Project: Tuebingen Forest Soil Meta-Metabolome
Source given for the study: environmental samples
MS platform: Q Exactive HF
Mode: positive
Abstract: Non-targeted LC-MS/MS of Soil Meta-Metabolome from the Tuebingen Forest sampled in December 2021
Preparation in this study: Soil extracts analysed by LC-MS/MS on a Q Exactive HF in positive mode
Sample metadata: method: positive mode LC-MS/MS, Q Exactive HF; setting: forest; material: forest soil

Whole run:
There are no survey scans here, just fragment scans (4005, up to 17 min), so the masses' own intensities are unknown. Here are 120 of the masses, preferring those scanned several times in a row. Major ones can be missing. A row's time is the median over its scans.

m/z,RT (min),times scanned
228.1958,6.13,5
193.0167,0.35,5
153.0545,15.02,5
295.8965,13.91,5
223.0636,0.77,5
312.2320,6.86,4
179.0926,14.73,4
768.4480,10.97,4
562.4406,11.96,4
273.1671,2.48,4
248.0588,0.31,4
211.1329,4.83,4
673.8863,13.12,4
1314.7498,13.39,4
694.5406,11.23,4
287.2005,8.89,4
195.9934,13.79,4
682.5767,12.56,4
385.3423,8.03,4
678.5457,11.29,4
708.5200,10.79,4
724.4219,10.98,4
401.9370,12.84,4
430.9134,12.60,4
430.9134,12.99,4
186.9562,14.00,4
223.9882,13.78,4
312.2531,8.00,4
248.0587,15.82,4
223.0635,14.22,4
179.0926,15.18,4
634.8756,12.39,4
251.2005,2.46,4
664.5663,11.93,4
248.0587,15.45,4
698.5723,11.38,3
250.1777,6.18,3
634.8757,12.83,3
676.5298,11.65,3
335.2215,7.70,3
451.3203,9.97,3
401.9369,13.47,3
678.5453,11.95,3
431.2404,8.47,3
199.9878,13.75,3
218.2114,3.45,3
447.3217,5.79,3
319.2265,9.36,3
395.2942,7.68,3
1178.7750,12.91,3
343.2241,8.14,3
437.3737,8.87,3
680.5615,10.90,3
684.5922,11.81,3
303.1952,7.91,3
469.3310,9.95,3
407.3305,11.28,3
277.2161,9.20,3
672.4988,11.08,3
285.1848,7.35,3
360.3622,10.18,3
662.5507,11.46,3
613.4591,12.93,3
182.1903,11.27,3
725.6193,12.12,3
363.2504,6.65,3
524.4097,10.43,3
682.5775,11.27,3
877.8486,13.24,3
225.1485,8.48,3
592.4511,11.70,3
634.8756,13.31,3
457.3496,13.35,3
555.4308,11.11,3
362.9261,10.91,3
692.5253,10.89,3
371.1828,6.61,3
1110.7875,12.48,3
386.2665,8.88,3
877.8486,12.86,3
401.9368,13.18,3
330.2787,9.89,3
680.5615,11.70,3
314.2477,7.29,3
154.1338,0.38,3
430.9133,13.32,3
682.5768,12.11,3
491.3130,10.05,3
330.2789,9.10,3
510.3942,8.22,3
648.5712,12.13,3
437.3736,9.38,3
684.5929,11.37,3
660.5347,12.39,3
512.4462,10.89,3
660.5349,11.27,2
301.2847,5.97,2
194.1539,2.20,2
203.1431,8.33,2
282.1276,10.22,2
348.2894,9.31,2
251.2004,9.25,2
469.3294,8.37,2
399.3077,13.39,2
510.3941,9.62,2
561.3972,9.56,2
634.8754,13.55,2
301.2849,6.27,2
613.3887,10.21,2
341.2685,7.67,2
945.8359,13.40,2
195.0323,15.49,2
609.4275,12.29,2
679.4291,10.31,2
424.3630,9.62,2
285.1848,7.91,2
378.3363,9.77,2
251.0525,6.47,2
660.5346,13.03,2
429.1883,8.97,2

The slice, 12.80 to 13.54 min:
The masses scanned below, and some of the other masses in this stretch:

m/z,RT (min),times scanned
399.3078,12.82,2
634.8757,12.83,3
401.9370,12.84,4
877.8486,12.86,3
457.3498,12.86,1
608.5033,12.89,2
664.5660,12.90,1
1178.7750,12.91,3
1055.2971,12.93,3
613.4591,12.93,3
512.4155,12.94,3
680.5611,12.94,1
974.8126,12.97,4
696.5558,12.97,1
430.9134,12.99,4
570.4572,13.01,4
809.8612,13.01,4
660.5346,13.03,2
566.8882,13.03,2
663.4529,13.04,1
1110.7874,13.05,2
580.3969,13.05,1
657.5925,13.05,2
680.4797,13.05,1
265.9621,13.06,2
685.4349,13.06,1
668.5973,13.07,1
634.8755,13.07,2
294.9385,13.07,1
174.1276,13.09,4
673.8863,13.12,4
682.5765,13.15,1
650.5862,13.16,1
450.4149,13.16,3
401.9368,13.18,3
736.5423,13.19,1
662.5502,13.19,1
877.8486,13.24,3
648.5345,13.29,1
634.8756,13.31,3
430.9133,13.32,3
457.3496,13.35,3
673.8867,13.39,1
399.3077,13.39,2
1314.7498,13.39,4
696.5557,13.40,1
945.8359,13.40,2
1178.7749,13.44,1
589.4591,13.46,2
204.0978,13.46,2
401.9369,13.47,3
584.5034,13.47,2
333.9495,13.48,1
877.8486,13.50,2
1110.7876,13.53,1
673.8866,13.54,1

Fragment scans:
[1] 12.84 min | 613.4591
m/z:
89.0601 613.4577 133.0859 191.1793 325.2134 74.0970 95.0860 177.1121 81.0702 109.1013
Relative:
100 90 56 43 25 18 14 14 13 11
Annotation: Ion C40H62NaO3+, likely [M+Na]+ of C40H62O3; structure open. This ion alone may not settle the call.
Peak formulas, by exact mass:
m/z 81.0702 C6H9+
m/z 95.0860 C7H11+
m/z 109.1013 C8H13+
m/z 191.1793 C14H23+
m/z 325.2134 C20H30NaO2+
m/z 613.4577 precursor

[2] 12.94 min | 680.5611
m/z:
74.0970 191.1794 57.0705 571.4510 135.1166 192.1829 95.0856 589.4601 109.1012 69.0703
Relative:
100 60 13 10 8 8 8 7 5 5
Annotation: Low-mass fragments fit 109.1012 C8H13+, 95.0856 C7H11+.

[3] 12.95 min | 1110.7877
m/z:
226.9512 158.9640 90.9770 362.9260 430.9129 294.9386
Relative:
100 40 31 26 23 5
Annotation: Reads as salt cluster ion.

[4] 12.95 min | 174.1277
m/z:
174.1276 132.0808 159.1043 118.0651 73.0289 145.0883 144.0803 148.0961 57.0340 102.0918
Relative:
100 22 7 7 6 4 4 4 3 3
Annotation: Ion C12H16N+, likely [M+H]+ of C12H15N; structure open. This scan alone may not settle the call.
Possible structures for C12H15N [M+H]+ (probability):
2,2,4-Trimethyl-1,2-dihydroquinoline, CC1=CC(C)(C)Nc2ccccc21: 31%
2,3,3a,4,5,6-hexahydro-1H-benzo[de]quinoline, c1cc2c3c(c1)NCCC3CCC2: 3%
not listed: 66%
Peak formulas, by exact mass:
m/z 118.0651 C8H8N+ (loss of C4H8)
m/z 132.0808 C9H10N+ (loss of C3H6)
m/z 144.0803 C10H10N+ (loss of C2H6)
m/z 145.0883 C10H11N+•
m/z 159.1043 C11H13N+•
m/z 174.1276 precursor

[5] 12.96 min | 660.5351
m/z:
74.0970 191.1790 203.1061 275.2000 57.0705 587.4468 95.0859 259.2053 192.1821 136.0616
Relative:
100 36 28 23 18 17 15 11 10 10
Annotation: Low-mass fragments fit 136.0616 C5H6N5+, 95.0859 C7H11+.

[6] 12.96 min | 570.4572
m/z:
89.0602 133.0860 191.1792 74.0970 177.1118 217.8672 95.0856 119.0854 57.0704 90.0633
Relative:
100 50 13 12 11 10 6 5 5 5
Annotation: Tentative composition C29H64NO9+. Likely class: Organooxygen compounds.
Possible structures for C29H60O9 [M+NH4]+ (probability):
CCCCCCCCCCCCCOCCOCCOCCOCCOCCOCCOCCOCCO: 19%
not listed: 81%
Peak formulas, by exact mass:
m/z 57.0704 C4H9+
m/z 89.0602 C4H9O2+
m/z 95.0856 C7H11+
m/z 119.0854 C9H11+
m/z 177.1118 C8H17O4+
m/z 191.1792 C14H23+

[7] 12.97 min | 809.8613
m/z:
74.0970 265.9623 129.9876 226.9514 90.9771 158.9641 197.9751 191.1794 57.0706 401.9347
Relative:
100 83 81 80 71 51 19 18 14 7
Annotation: No annotation.

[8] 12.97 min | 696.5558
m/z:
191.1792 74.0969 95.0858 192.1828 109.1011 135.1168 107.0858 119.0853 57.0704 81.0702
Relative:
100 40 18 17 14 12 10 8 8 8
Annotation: Candidate ion formulas, none certain: C44H74NO5+, score 0.78. Under C44H74NO5+: assigned ions: 191.1792 C14H23+, 119.0853 C9H11+, 109.1011 C8H13+, 107.0858 C8H11+, 95.0858 C7H11+, 81.0702 C6H9+, 57.0704 C4H9+.

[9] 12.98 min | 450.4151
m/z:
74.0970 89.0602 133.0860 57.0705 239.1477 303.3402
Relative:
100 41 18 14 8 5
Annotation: Tentative composition C25H56NO5+.
Peak formulas, by exact mass:
m/z 57.0705 C4H9+

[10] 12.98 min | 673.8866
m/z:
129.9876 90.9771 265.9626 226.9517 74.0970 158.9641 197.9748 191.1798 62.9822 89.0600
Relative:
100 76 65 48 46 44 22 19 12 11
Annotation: Reads as inorganic or metal-containing ion.

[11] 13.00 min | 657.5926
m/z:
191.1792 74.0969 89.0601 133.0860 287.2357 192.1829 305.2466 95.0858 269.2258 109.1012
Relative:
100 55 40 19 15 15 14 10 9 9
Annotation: Low-mass fragments fit 109.1012 C8H13+, 95.0858 C7H11+, 89.0601 C4H9O2+, 74.0969 C4H12N+. Commonly read as 89.0601 (polyethylene glycol unit), though other structures fit.

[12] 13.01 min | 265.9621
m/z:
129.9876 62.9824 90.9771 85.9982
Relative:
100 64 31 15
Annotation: Reads as inorganic or metal-containing ion.

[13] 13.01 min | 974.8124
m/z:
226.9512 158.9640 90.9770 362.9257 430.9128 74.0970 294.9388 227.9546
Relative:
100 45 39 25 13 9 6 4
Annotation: Reads as salt cluster ion.

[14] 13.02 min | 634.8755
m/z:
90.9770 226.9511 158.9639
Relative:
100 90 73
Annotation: Reads as salt cluster ion.

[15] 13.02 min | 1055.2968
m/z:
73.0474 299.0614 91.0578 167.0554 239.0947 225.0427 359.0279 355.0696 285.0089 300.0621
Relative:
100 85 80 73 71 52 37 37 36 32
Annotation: Reads as siloxane background ion.

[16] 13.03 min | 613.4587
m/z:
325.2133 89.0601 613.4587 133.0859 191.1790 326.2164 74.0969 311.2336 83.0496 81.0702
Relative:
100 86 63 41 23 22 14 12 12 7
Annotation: Ion C40H62NaO3+, likely [M+Na]+ of C40H62O3; structure open. This ion alone may not settle the call.
Peak formulas, by exact mass:
m/z 81.0702 C6H9+
m/z 83.0496 C5H7O+
m/z 191.1790 C14H23+
m/z 325.2133 C20H30NaO2+
m/z 613.4587 precursor

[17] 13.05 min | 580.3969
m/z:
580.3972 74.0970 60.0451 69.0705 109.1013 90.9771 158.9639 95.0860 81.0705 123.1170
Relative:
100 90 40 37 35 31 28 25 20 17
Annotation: Low-mass fragments fit 123.1170 C9H15+, 109.1013 C8H13+, 95.0860 C7H11+.

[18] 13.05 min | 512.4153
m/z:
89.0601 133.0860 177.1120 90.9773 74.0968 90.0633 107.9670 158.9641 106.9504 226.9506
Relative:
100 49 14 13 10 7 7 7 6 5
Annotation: [M+NH4]+ of C26H54O8; a weak lead is Dodecylheptaglycol, CCCCCCCCCCCCOCCOCCOCCOCCOCCOCCOCCO or something close to it. Likely class: Organooxygen compounds.
Peak formulas, by exact mass:
m/z 89.0601 C4H9O2+
m/z 177.1120 C8H17O4+

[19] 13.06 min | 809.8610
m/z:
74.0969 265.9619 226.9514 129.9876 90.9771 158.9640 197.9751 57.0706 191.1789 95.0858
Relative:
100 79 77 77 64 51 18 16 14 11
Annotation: Low-mass fragments fit 95.0858 C7H11+, 74.0969 C4H12N+.

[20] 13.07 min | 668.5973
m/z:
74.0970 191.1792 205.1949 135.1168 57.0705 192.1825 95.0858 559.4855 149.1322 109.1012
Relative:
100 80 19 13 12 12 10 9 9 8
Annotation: Candidate ion formulas, none certain: C44H78NO3+, score 0.80. Under C44H78NO3+: fragment formulas: 205.1949 C15H25+, 191.1792 C14H23+, 149.1322 C11H17+, 109.1012 C8H13+, 95.0858 C7H11+, 57.0705 C4H9+.

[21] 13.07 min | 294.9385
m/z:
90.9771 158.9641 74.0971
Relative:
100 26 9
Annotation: Reads as salt cluster ion.

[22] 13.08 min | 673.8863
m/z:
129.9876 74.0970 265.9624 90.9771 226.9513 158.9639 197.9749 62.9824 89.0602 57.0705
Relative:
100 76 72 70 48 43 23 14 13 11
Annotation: Reads as inorganic or metal-containing ion. This scan alone may not settle the call.

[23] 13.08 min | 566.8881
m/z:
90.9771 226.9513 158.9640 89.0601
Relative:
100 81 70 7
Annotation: Reads as salt cluster ion.

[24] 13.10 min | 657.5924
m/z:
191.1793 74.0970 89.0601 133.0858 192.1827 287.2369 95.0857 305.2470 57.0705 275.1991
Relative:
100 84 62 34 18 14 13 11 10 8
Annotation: Low-mass fragments fit 95.0857 C7H11+, 89.0601 C4H9O2+, 74.0970 C4H12N+. Commonly read as 89.0601 (polyethylene glycol unit), though other structures fit.

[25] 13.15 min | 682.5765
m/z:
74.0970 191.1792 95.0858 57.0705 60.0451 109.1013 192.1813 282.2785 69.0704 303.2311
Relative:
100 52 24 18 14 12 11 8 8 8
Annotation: Candidate ion formulas, none certain: C44H76NO4+, score 0.70. Under C44H76NO4+: fragment formulas: 282.2785 C18H36NO+, 191.1792 C14H23+, 109.1013 C8H13+, 95.0858 C7H11+, 69.0704 C5H9+, 57.0705 C4H9+.

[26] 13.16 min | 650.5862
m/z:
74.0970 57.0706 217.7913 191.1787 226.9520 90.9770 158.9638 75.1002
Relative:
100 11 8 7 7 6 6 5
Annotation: Low-mass fragments fit 74.0970 C4H12N+. Candidate ion formulas, none certain: C44H76NO2+, score 0.15.

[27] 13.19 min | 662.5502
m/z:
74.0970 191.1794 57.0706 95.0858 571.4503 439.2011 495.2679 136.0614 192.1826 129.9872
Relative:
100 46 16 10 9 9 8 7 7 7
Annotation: Low-mass fragments fit 95.0858 C7H11+.

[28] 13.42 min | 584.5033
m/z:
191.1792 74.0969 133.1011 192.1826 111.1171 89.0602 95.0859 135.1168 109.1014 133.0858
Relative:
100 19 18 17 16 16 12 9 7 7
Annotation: Candidate ion formulas, none certain: C38H66NO3+, score 0.84. Under C38H66NO3+: fragment formulas: 191.1792 C14H23+, 111.1171 C8H15+, 109.1014 C8H13+, 95.0859 C7H11+, 74.0969 C4H12N+.

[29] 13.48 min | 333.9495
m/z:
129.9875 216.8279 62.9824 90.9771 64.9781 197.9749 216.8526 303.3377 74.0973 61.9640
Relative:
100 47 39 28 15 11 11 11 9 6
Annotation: Reads as inorganic or metal-containing ion.

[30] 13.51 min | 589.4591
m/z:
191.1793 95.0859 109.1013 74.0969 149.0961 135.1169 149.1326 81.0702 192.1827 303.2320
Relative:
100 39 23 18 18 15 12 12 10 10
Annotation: Ion C40H61O3+, likely [M+H]+ of C40H60O3; structure open.
Peak formulas, by exact mass:
m/z 81.0702 C6H9+
m/z 95.0859 C7H11+
m/z 109.1013 C8H13+
m/z 149.0961 C10H13O+
m/z 149.1326 C11H17+
m/z 191.1793 C14H23+
m/z 303.2320 C20H31O2+

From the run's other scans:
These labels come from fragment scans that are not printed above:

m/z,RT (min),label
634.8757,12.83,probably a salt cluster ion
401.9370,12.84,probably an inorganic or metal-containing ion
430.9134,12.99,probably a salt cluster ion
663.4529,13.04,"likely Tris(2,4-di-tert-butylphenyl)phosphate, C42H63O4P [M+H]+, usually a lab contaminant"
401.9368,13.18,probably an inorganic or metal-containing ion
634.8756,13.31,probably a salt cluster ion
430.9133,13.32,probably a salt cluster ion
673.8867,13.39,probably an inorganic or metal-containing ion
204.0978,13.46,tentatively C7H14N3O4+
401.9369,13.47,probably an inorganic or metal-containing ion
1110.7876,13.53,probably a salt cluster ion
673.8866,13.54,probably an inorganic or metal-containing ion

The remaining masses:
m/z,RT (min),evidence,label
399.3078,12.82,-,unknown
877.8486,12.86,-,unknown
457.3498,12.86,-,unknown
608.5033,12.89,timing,probably [M+NH4]+ of the molecule that gives 613.4591 (C40H62O3)
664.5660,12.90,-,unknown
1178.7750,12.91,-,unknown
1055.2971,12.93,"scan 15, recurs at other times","probably a siloxane background ion (perhaps background, or a peak's tail)"
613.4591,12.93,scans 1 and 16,probably C40H62O3 [M+Na]+
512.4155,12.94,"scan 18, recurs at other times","tentatively Dodecylheptaglycol or an isomer, C26H54O8 [M+NH4]+, usually a lab contaminant (perhaps background, or a peak's tail)"
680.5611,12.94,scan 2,unknown
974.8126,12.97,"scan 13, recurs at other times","probably a salt cluster ion (perhaps background, or a peak's tail)"
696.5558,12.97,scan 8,unknown
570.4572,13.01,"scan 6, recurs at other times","tentatively C29H64NO9+ (perhaps background, or a peak's tail)"
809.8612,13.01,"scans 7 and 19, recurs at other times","unknown (perhaps background, or a peak's tail)"
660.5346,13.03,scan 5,unknown
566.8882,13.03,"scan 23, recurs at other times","probably a salt cluster ion (perhaps background, or a peak's tail)"
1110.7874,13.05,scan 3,probably a salt cluster ion
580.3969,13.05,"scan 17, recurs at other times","unknown (perhaps background, or a peak's tail)"
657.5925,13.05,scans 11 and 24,unknown
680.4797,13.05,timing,"probably [M+NH4]+ of the molecule that gives 663.4529 (likely Tris(2,4-di-tert-butylphenyl)phosphate), usually a lab contaminant"
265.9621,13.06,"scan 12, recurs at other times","probably an inorganic or metal-containing ion (perhaps background, or a peak's tail)"
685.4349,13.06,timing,"probably [M+Na]+ of the molecule that gives 663.4529 (likely Tris(2,4-di-tert-butylphenyl)phosphate), usually a lab contaminant"
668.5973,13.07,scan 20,unknown
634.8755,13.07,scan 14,probably a salt cluster ion
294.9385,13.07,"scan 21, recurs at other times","probably a salt cluster ion (perhaps background, or a peak's tail)"
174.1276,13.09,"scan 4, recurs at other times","probably C12H15N [M+H]+ (perhaps background, or a peak's tail)"
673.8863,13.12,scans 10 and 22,probably an inorganic or metal-containing ion
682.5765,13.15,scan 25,unknown
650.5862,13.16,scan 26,unknown
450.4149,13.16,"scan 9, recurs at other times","tentatively C25H56NO5+ (perhaps background, or a peak's tail)"
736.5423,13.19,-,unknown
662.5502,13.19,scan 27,unknown
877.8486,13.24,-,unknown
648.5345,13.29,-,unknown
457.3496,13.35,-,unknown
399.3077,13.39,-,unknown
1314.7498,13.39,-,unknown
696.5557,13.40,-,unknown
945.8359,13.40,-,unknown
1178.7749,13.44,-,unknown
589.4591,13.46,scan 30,probably C40H60O3 [M+H]+
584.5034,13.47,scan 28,unknown
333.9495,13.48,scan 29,probably an inorganic or metal-containing ion
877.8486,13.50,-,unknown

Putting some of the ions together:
- At 12.93 min, 2 masses probably come from one molecule, C40H62O3: 613.4591 [M+Na]+ and 608.5033 [M+NH4]+.
- At 13.04 min, 3 masses probably come from one molecule, likely Tris(2,4-di-tert-butylphenyl)phosphate (C42H63O4P), usually a lab contaminant: 663.4529 [M+H]+, 685.4349 [M+Na]+ and 680.4797 [M+NH4]+.